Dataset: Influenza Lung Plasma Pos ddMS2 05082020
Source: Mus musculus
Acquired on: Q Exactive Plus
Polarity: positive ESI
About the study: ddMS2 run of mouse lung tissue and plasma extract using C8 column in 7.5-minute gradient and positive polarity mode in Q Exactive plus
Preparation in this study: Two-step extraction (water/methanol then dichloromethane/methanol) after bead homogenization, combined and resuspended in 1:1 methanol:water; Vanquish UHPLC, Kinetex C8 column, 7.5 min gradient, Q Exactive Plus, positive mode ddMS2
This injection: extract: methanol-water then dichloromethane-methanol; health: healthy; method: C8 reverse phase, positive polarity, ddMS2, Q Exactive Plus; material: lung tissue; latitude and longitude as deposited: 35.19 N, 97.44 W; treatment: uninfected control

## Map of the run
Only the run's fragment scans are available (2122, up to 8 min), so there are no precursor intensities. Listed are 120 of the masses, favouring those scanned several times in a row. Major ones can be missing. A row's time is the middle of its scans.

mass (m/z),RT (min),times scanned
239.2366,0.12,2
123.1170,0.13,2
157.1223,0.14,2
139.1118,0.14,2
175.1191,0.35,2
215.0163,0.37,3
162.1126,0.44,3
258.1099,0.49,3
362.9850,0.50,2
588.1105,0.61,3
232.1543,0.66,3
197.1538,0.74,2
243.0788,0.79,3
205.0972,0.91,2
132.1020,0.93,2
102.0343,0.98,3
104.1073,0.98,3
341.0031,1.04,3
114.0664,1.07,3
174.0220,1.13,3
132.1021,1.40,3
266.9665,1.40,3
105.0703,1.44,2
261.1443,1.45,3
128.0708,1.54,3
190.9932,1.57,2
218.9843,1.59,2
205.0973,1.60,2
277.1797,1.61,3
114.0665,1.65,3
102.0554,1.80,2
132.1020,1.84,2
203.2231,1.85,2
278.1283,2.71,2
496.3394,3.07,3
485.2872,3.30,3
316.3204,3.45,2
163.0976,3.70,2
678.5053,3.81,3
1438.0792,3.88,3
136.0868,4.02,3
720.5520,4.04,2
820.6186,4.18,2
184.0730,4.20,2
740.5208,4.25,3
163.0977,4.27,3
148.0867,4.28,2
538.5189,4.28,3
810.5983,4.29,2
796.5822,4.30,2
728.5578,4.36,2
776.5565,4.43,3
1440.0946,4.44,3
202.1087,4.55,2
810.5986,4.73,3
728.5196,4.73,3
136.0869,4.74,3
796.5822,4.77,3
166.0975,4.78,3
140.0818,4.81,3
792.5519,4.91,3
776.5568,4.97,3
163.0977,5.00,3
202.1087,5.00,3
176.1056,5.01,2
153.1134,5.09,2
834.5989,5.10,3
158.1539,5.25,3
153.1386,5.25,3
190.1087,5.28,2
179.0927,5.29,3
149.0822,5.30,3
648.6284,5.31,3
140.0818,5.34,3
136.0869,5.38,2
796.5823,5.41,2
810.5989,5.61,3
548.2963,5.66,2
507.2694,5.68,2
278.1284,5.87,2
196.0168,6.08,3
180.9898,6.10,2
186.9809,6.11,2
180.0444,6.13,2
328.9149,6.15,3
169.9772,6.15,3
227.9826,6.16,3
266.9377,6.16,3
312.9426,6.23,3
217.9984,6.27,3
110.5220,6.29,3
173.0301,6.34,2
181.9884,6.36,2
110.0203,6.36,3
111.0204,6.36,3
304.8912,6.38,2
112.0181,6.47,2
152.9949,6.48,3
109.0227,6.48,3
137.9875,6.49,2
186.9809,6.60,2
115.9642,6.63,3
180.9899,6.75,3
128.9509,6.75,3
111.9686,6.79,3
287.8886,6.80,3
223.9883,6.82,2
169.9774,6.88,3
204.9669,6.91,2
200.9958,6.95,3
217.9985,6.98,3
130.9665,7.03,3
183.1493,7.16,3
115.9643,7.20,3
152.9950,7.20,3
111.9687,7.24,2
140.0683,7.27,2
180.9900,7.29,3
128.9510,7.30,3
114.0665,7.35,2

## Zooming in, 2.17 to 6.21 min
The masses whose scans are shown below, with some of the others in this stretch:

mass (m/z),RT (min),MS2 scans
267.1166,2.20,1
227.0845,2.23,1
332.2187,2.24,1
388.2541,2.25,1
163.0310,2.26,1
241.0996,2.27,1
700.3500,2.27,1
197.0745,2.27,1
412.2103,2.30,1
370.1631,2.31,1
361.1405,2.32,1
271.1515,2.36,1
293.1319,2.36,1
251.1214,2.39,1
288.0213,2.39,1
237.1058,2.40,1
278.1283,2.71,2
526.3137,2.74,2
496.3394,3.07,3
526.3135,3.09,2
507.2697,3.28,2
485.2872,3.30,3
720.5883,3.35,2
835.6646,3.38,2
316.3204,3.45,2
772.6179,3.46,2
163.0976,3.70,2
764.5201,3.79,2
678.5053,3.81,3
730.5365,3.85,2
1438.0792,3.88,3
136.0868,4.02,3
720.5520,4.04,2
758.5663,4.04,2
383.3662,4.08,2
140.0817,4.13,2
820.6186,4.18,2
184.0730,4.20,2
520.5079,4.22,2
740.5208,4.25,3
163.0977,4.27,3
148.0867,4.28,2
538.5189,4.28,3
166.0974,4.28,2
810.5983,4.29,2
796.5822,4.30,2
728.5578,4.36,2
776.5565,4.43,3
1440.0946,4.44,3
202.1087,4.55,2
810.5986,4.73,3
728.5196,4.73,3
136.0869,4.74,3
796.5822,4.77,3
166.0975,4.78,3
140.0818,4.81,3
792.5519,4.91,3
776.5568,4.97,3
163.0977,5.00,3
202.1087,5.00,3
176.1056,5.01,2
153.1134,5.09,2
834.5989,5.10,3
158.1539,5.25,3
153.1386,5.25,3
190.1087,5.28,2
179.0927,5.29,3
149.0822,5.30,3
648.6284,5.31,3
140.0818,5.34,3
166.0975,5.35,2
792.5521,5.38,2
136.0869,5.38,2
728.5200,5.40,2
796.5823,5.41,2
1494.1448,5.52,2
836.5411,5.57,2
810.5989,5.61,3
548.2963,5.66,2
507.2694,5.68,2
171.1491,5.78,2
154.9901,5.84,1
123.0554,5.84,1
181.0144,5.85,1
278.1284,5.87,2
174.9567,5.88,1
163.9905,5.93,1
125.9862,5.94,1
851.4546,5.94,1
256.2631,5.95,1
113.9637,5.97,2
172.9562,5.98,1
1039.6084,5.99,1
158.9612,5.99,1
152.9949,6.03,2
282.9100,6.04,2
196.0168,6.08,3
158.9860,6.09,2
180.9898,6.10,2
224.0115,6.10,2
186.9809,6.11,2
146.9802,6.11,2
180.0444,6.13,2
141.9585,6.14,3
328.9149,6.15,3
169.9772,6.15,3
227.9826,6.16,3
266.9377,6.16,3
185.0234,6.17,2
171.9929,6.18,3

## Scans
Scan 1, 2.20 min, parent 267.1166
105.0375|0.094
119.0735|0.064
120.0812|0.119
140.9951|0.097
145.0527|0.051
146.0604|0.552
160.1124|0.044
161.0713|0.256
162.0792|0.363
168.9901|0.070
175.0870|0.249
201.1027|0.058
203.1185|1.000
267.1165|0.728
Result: Tentative composition C13H19N2O2S+. This scan alone may not settle the call.
Fragment ions:
105.0375: C4H9OS+
120.0812: C8H10N+
146.0604: C9H8NO+
160.1124: C11H14N+
161.0713: C9H9N2O+
162.0792: C9H10N2O+•
175.0870: C10H11N2O+ (C3H8OS lost)
201.1027: C12H13N2O+
203.1185: C12H15N2O+ (CH4OS lost)
267.1165: C13H19N2O2S+ (precursor)

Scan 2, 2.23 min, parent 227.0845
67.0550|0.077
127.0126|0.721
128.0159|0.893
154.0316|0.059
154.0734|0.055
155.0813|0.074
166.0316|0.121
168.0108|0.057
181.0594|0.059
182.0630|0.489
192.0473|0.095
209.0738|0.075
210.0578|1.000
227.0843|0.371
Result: Likely iron adduct ion: FeC9H19N2O+.

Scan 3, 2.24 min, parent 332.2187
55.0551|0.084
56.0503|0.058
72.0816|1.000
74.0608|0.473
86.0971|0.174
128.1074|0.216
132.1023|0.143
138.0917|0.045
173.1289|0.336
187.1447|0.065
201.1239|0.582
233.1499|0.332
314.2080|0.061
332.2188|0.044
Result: C15H30N3O5+; most likely C15H29N3O5 as [M+H]+. No structure assigned. Likely class: Polypeptides.
Structure candidates for C15H29N3O5 [M+H]+, most likely first:
Leu-Thr-Val, CC(C)CC(N)C(=O)NC(C(=O)NC(C(=O)O)C(C)C)C(C)O: 7%
Val-Thr-Leu, CC(C)CC(NC(=O)C(NC(=O)C(N)C(C)C)C(C)O)C(=O)O: 7%
none of these: 86%
Fragment ions:
55.0551: C4H7+
56.0503: C3H6N+
72.0816: C4H10N+
74.0608: C3H8NO+
86.0971: C5H12N+
128.1074: C7H14NO+
132.1023: C6H14NO2+
138.0917: C8H12NO+
173.1289: C8H17N2O2+
187.1447: C9H19N2O2+
201.1239: C9H17N2O3+
233.1499: C10H21N2O4+ (C5H9NO lost)
314.2080: C15H28N3O4+ (H2O lost)
332.2188: C15H30N3O5+ (precursor)

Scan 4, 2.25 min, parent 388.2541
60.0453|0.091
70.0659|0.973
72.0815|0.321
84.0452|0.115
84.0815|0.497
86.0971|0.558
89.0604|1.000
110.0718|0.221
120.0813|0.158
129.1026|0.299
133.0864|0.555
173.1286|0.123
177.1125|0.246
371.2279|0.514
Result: The ion is C16H38NO9+. This scan alone may not settle the call.
Fragment ions:
89.0604: C4H9O2+
133.0864: C6H13O3+
177.1125: C8H17O4+
371.2279: C16H35O9+ (NH3 lost)

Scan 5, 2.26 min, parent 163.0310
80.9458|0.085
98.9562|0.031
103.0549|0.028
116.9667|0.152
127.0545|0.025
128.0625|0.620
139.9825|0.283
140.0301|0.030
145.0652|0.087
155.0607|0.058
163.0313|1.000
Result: C10H8Cl+; most likely C10H7Cl as [M+H]+. No structure assigned. This scan alone may not settle the call.
Fragment ions:
103.0549: C8H7+ (C2HCl lost)
128.0625: C10H8+•
163.0313: C10H8Cl+ (precursor)

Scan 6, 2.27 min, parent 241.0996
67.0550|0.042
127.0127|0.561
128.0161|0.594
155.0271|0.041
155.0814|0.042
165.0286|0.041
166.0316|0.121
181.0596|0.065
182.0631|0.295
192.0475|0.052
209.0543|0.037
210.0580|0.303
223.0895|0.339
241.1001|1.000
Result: Likely iron adduct ion: FeC10H21N2O+.

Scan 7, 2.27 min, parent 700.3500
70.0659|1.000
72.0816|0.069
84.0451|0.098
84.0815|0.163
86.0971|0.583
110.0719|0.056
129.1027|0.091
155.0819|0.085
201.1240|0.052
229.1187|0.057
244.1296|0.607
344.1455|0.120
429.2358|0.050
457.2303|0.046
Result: Tentative composition C30H50N7O12+.
Fragment ions:
70.0659: C4H8N+
72.0816: C4H10N+
84.0451: C4H6NO+
84.0815: C5H10N+
86.0971: C5H12N+
110.0719: C5H8N3+
129.1027: C6H13N2O+
155.0819: C7H11N2O2+
201.1240: C9H17N2O3+
229.1187: C10H17N2O4+
244.1296: C10H18N3O4+

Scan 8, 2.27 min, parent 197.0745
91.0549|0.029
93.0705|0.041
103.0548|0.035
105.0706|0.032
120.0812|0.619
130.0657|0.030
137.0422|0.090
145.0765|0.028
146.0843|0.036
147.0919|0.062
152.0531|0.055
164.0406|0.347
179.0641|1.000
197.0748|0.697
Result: Losses from the precursor: H2O to 179.0641. Ranked ion formulas (unconfirmed): C9H13N2OS+ 0.82. The first would be C9H12N2OS as [M+H]+. Under C9H13N2OS+: assigned product ions: 179.0641 C9H11N2S+, 152.0531 C8H10NS+, 147.0919 C9H11N2+, 137.0422 C8H9S+, 120.0812 C8H10N+, 93.0705 C7H9+.

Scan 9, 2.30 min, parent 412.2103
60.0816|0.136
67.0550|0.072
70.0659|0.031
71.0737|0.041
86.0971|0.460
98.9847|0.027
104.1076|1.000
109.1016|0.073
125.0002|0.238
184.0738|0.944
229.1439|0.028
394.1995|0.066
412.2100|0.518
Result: Tentatively the lipid LPC 9:1;O (C17H34NO8P, [M+H]+).
Fragment ions:
60.0816: C3H10N+
67.0550: C5H7+
86.0971: C5H12N+
104.1076: C5H14NO+
109.1016: C8H13+
125.0002: C2H6O4P+
184.0738: C5H15NO4P+
394.1995: C17H33NO7P+ (H2O lost)
412.2100: C17H35NO8P+ (precursor)

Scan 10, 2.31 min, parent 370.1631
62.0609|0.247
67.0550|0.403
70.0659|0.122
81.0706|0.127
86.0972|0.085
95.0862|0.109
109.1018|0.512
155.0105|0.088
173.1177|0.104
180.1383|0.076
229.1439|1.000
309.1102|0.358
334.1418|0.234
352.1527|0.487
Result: Tentatively the lipid LPE 9:1;O (C14H28NO8P, [M+H]+).
Fragment ions:
62.0609: C2H8NO+
67.0550: C5H7+
70.0659: C4H8N+
81.0706: C6H9+
86.0972: C5H12N+
95.0862: C7H11+
109.1018: C8H13+
155.0105: C3H8O5P+
173.1177: C9H17O3+
180.1383: C11H18NO+
229.1439: C12H21O4+
309.1102: C12H22O7P+ (C2H7NO lost)
334.1418: C14H25NO6P+ (2 H2O lost)
352.1527: C14H27NO7P+ (H2O lost)

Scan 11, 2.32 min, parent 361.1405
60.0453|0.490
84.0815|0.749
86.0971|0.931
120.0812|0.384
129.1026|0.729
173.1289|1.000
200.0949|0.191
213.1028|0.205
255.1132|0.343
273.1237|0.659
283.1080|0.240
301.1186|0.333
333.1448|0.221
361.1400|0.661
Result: Tentative composition C18H21N2O6+. This scan alone may not settle the call.
Fragment ions:
60.0453: C2H6NO+
84.0815: C5H10N+
86.0971: C5H12N+
120.0812: C8H10N+
129.1026: C6H13N2O+
200.0949: C12H12N2O+•
213.1028: C13H13N2O+
255.1132: C15H15N2O2+
273.1237: C15H17N2O3+ (C3H4O3 lost)
283.1080: C16H15N2O3+ (C2H6O3 lost)
301.1186: C16H17N2O4+ (C2H4O2 lost)
333.1448: C17H21N2O5+ (CO lost)
361.1400: C18H21N2O6+ (precursor)

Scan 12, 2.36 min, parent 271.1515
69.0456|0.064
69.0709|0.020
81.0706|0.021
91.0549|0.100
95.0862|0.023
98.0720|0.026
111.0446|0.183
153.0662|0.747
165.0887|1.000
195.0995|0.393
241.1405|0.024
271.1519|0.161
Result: Fragments with one fitting formula: 91.0549 C7H7+, 69.0456 C3H5N2+. Ranked ion formulas (unconfirmed): C10H19N6O3+ 0.18.

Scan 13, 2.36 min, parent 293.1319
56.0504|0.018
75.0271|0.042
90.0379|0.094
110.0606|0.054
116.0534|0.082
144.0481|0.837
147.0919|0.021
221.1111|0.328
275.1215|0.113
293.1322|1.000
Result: Tentative composition C15H21N2O2S+.
Fragment ions:
75.0271: C3H7S+
90.0379: C3H8NS+
110.0606: C6H8NO+
116.0534: C5H10NS+
144.0481: C6H10NOS+
221.1111: C12H17N2S+ (C3H4O2 lost)
275.1215: C15H19N2OS+ (H2O lost)
293.1322: C15H21N2O2S+ (precursor)

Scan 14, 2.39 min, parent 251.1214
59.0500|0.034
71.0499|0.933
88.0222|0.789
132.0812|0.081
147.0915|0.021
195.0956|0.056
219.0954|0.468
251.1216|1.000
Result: Ranked ion formulas (unconfirmed): C13H19N2OS+ 0.77. The first would be C13H18N2OS as [M+H]+. Under C13H19N2OS+: assigned product ions: 219.0954 C12H15N2S+, 195.0956 C10H15N2S+, 132.0812 C9H10N+, 88.0222 C3H6NS+, 71.0499 C4H7O+.

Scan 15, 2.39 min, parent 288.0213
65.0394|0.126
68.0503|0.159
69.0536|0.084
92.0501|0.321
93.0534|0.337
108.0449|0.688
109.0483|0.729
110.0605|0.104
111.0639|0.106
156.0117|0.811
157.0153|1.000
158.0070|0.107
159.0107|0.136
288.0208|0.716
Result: Tentative composition C10H11ClN3O3S+. This scan alone may not settle the call.
Fragment ions:
65.0394: C5H5+
68.0503: C4H6N+
92.0501: C6H6N+
108.0449: C6H6NO+
110.0605: C6H8NO+
156.0117: C6H6NO2S+
159.0107: C4H5N3O2S+•
288.0208: C10H11ClN3O3S+ (precursor)

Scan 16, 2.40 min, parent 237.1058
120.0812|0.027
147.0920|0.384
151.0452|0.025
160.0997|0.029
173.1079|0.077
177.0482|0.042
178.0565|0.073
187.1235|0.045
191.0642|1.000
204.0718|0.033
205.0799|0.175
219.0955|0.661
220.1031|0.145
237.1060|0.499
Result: Losses from the precursor: H2O to 219.0955, CH4O to 205.0799, C2H6O to 191.0642. Ranked ion formulas (unconfirmed): C12H17N2OS+ 0.78. The first would be C12H16N2OS as [M+H]+. Under C12H17N2OS+: assigned ions: 219.0955 C12H15N2S+, 205.0799 C11H13N2S+, 191.0642 C10H11N2S+, 187.1235 C12H15N2+, 177.0482 C9H9N2S+, 173.1079 C11H13N2+, 147.0920 C9H11N2+.

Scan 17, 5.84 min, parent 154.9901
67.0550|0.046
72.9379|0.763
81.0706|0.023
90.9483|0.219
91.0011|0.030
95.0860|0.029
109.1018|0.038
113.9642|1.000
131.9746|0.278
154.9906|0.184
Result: Likely inorganic or metal-containing ion.

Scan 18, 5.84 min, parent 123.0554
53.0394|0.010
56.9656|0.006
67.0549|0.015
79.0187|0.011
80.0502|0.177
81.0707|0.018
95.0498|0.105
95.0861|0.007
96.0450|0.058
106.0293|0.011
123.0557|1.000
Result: [M+H]+ of C6H6N2O; a weak lead is Nicotinamide, NC(=O)c1cccnc1 or something close to it. Likely class: Pyridines and derivatives.
Structure candidates for C6H6N2O [M+H]+, most likely first:
Nicotinamide, NC(=O)c1cccnc1: 41%
none of these: 59%
Fragment ions:
53.0394: C4H5+ (C2H2N2O lost)
67.0549: C5H7+ (CN2O lost)
79.0187: C5H3O+ (CH4N2 lost)
80.0502: C5H6N+ (HNCO lost)
96.0450: C5H6NO+ (HCN lost)
106.0293: C6H4NO+ (NH3 lost)
123.0557: C6H7N2O+ (precursor)

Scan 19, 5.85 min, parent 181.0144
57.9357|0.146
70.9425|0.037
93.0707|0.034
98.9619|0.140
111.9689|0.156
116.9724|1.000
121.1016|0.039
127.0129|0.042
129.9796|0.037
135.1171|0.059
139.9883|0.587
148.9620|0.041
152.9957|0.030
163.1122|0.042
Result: Likely inorganic or metal-containing ion.

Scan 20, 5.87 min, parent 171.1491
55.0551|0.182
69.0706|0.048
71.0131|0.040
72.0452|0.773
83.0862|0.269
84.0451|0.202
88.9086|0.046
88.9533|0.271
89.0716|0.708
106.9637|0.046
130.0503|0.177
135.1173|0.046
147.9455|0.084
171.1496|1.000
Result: Tentatively 3-Cyclohexyl-1,1-dimethylurea, CN(C)C(=O)NC1CCCCC1 (C9H18N2O, [M+H]+).
Structure candidates for C9H18N2O [M+H]+, most likely first:
3-Cyclohexyl-1,1-dimethylurea, CN(C)C(=O)NC1CCCCC1: 54%
none of these: 46%
Fragment ions:
55.0551: C4H7+
69.0706: C5H9+
72.0452: C3H6NO+ (C6H13N lost)
83.0862: C6H11+ (C3H8N2O lost)
84.0451: C4H6NO+ (C5H13N lost)
89.0716: C3H9N2O+ (C6H10 lost)
171.1496: C9H19N2O+ (precursor)

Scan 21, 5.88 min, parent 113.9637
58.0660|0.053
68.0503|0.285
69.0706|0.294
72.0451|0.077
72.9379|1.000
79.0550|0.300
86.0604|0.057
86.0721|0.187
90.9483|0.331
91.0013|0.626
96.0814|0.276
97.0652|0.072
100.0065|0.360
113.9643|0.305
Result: Likely iron adduct ion: FeC2H4NO+.

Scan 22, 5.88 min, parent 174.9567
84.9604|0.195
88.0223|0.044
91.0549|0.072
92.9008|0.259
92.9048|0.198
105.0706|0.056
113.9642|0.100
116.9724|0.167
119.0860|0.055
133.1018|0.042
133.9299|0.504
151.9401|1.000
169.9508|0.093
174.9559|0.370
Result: Likely inorganic or metal-containing ion.

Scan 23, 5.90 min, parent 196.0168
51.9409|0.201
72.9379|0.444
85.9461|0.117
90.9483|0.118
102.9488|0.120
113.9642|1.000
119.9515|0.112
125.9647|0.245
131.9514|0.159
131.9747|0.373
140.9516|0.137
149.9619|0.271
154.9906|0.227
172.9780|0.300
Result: Likely inorganic or metal-containing ion.

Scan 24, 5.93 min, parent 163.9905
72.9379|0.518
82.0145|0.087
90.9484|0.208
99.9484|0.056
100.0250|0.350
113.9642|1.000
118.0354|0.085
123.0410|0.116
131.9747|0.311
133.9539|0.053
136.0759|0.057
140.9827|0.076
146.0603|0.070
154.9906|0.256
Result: Likely iron adduct ion: FeC5H6N3+.

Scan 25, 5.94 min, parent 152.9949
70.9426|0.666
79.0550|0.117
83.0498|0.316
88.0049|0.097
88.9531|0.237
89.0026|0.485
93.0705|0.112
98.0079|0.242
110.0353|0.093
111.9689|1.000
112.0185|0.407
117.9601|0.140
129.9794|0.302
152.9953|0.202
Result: Likely inorganic or metal-containing ion. This scan alone may not settle the call.

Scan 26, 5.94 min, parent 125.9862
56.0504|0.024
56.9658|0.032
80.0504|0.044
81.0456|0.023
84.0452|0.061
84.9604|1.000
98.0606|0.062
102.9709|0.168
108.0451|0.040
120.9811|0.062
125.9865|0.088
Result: Likely calcium adduct ion: CaC3H4NO2+.

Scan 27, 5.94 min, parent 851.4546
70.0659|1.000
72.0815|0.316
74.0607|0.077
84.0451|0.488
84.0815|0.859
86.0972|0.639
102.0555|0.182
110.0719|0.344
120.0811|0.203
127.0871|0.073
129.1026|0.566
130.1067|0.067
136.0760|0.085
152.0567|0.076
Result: Fragments with one fitting formula: 127.0871 C6H11N2O+, 120.0811 C8H10N+, 110.0719 C5H8N3+, 102.0555 C4H8NO2+, 86.0972 C5H12N+, 84.0815 C5H10N+, 84.0451 C4H6NO+, 74.0607 C3H8NO+, 72.0815 C4H10N+, 70.0659 C4H8N+. Often a marker: 120.0811 (phenylalanine immonium), 110.0719 (histidine immonium), 86.0972 (leucine or isoleucine immonium); isomers are possible.

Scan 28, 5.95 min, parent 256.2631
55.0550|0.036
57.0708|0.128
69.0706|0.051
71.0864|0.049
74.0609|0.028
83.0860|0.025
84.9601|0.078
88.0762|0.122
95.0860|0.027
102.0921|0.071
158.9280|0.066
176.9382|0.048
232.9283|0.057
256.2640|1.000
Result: [M+H]+ of C16H33NO; a weak lead is Palmitamide, CCCCCCCCCCCCCCCC(N)=O or something close to it.
Fragment ions:
55.0550: C4H7+
57.0708: C4H9+
69.0706: C5H9+
71.0864: C5H11+
74.0609: C3H8NO+
83.0860: C6H11+
88.0762: C4H10NO+
95.0860: C7H11+
102.0921: C5H12NO+
256.2640: C16H34NO+ (precursor)

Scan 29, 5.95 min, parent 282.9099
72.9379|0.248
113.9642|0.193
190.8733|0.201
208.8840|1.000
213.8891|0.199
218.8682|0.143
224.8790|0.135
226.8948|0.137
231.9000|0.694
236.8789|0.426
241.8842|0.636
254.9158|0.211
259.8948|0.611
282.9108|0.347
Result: Likely inorganic or metal-containing ion.

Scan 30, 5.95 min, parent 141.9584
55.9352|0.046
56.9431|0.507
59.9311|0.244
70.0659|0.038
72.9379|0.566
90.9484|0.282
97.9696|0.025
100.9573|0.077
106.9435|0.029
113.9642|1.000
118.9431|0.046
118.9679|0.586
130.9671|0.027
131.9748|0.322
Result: Likely inorganic or metal-containing ion.

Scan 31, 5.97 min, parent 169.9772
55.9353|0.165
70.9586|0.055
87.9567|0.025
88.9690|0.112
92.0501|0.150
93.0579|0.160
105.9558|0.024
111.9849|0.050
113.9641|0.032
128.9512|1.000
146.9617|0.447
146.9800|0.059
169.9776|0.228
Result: Likely inorganic or metal-containing ion.

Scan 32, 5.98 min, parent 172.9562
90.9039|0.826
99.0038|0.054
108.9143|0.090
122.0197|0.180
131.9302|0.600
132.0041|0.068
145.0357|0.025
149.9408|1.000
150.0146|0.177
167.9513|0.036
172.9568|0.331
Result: Likely inorganic or metal-containing ion.

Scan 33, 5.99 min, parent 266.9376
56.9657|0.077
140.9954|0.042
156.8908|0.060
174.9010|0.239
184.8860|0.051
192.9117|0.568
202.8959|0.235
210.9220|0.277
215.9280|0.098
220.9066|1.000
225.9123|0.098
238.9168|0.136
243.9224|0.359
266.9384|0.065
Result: Likely inorganic or metal-containing ion.

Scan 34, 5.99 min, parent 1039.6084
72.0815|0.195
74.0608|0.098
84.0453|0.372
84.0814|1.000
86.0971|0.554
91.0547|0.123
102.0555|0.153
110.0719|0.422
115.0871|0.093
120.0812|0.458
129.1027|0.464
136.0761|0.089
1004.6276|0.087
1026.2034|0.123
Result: Fragments with one fitting formula: 120.0812 C8H10N+, 115.0871 C5H11N2O+, 110.0719 C5H8N3+, 102.0555 C4H8NO2+, 91.0547 C7H7+, 86.0971 C5H12N+, 84.0814 C5H10N+, 84.0453 C4H6NO+, 74.0608 C3H8NO+, 72.0815 C4H10N+. Often a marker: 120.0812 (phenylalanine immonium), 110.0719 (histidine immonium), 86.0971 (leucine or isoleucine immonium); isomers are possible.

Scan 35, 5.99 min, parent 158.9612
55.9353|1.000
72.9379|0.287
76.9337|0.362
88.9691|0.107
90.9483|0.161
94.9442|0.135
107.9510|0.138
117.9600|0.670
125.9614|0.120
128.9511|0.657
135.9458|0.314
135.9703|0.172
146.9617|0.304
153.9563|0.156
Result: Likely inorganic or metal-containing ion.

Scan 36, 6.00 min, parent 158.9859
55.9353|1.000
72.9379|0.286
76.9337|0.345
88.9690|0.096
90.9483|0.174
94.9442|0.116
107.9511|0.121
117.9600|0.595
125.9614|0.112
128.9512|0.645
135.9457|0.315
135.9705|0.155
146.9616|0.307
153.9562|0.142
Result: Likely inorganic or metal-containing ion.

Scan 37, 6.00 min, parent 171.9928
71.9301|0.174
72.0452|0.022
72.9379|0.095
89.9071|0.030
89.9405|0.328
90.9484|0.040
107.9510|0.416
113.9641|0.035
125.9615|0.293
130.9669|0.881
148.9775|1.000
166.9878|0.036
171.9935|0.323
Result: Likely inorganic or metal-containing ion.

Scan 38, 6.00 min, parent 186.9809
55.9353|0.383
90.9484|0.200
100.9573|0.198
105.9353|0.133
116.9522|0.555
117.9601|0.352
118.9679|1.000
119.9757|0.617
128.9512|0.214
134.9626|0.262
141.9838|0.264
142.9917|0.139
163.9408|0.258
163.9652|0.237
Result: Likely inorganic or metal-containing ion.

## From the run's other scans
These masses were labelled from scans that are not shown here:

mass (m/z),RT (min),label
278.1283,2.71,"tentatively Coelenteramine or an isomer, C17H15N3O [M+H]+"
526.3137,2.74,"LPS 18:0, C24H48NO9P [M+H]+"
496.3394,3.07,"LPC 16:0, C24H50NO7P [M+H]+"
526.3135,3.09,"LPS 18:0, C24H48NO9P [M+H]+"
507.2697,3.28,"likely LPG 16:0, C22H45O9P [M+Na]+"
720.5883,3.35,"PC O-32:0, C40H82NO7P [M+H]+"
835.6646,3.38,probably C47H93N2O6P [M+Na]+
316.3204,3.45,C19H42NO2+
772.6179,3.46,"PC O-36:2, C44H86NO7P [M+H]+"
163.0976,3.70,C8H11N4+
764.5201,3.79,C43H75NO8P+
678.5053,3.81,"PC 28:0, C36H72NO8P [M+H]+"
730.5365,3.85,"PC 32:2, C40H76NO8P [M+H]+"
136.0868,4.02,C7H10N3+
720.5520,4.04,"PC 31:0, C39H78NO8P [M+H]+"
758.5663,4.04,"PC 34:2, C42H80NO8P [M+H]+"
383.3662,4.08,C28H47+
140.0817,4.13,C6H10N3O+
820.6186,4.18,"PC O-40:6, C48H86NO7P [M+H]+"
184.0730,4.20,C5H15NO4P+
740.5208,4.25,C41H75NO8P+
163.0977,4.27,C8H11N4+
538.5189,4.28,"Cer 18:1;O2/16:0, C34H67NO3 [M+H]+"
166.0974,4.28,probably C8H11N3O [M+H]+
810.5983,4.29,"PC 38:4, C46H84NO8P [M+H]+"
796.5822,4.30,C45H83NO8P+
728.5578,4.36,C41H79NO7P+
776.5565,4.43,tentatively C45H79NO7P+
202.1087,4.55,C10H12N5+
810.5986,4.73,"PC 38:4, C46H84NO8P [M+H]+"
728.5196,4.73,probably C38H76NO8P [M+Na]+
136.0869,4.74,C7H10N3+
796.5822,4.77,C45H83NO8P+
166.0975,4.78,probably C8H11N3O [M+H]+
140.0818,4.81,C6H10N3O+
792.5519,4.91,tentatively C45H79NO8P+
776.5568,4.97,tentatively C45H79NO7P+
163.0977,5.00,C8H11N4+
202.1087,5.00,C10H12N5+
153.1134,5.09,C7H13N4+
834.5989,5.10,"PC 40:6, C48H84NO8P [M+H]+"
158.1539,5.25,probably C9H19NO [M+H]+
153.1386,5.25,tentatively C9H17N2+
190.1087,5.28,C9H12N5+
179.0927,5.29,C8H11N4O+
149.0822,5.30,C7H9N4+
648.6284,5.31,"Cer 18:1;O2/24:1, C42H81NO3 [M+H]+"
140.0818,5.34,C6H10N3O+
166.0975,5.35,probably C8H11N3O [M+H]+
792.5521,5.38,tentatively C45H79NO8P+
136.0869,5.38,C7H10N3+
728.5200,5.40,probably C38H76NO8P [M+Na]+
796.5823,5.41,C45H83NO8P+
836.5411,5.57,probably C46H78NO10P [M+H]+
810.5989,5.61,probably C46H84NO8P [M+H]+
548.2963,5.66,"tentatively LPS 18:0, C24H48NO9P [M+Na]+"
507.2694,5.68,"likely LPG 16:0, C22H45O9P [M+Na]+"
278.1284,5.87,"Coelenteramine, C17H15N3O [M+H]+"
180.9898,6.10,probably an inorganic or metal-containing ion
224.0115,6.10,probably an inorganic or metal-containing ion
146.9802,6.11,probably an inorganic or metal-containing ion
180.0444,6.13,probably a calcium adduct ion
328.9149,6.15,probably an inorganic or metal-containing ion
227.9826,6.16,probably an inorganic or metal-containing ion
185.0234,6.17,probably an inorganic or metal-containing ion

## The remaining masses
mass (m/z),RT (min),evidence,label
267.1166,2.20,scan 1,tentatively C13H19N2O2S+
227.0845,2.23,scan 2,probably an iron adduct ion
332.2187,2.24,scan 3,probably C15H29N3O5 [M+H]+
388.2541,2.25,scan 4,probably C16H38NO9+
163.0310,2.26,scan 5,probably C10H7Cl [M+H]+
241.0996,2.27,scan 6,probably an iron adduct ion
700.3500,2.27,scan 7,tentatively C30H50N7O12+
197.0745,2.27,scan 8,no label
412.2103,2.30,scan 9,"tentatively LPC 9:1;O, C17H34NO8P [M+H]+"
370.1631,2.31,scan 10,"tentatively LPE 9:1;O, C14H28NO8P [M+H]+"
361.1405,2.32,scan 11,tentatively C18H21N2O6+
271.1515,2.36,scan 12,no label
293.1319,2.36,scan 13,tentatively C15H21N2O2S+
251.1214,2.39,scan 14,no label
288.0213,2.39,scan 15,tentatively C10H11ClN3O3S+
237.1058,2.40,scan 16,no label
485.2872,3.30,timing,probably [M+H]+ of the molecule that gives 507.2697 (likely LPG 16:0)
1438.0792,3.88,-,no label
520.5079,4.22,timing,probably [M+H-H2O]+ of the molecule that gives 538.5189 (Cer 18:1;O2/16:0)
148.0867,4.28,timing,probably [M+H-H2O]+ of the molecule that gives 166.0974 (C8H11N3O)
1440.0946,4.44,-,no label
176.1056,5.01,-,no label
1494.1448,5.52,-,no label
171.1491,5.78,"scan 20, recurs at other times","tentatively 3-Cyclohexyl-1,1-dimethylurea, C9H18N2O [M+H]+ (perhaps background, or a peak's tail)"
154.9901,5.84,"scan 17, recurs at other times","probably an inorganic or metal-containing ion (perhaps background, or a peak's tail)"
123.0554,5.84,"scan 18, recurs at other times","tentatively Nicotinamide or an isomer, C6H6N2O [M+H]+ (perhaps background, or a peak's tail)"
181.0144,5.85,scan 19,probably an inorganic or metal-containing ion
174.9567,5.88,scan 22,probably an inorganic or metal-containing ion
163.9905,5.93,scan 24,probably an iron adduct ion
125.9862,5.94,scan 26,probably a calcium adduct ion
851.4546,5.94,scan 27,no label
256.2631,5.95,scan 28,"tentatively Palmitamide or an isomer, C16H33NO [M+H]+, usually a lab contaminant"
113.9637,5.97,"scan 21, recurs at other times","probably an iron adduct ion (perhaps background, or a peak's tail)"
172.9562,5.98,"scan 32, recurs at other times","probably an inorganic or metal-containing ion (perhaps background, or a peak's tail)"
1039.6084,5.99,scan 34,no label
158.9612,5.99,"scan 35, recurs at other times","probably an inorganic or metal-containing ion (perhaps background, or a peak's tail)"
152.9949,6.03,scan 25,probably an inorganic or metal-containing ion
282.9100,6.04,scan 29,probably an inorganic or metal-containing ion
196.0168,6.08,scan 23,probably an inorganic or metal-containing ion
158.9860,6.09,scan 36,probably an inorganic or metal-containing ion
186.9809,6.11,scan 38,probably an inorganic or metal-containing ion
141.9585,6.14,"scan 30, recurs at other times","probably an inorganic or metal-containing ion (perhaps background, or a peak's tail)"
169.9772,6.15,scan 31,probably an inorganic or metal-containing ion
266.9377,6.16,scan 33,probably an inorganic or metal-containing ion
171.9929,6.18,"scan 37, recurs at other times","probably an inorganic or metal-containing ion (perhaps background, or a peak's tail)"

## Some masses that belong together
- At 3.28 min, 2 masses probably come from one molecule, likely LPG 16:0 (C22H45O9P): 507.2697 [M+Na]+ and 485.2872 [M+H]+.
- At 4.28 min, 2 masses probably come from one molecule, Cer 18:1;O2/16:0 (C34H67NO3): 538.5189 [M+H]+ and 520.5079 [M+H-H2O]+.
- At 4.28 min, 2 masses probably come from one molecule, C8H11N3O: 166.0974 [M+H]+ and 148.0867 [M+H-H2O]+.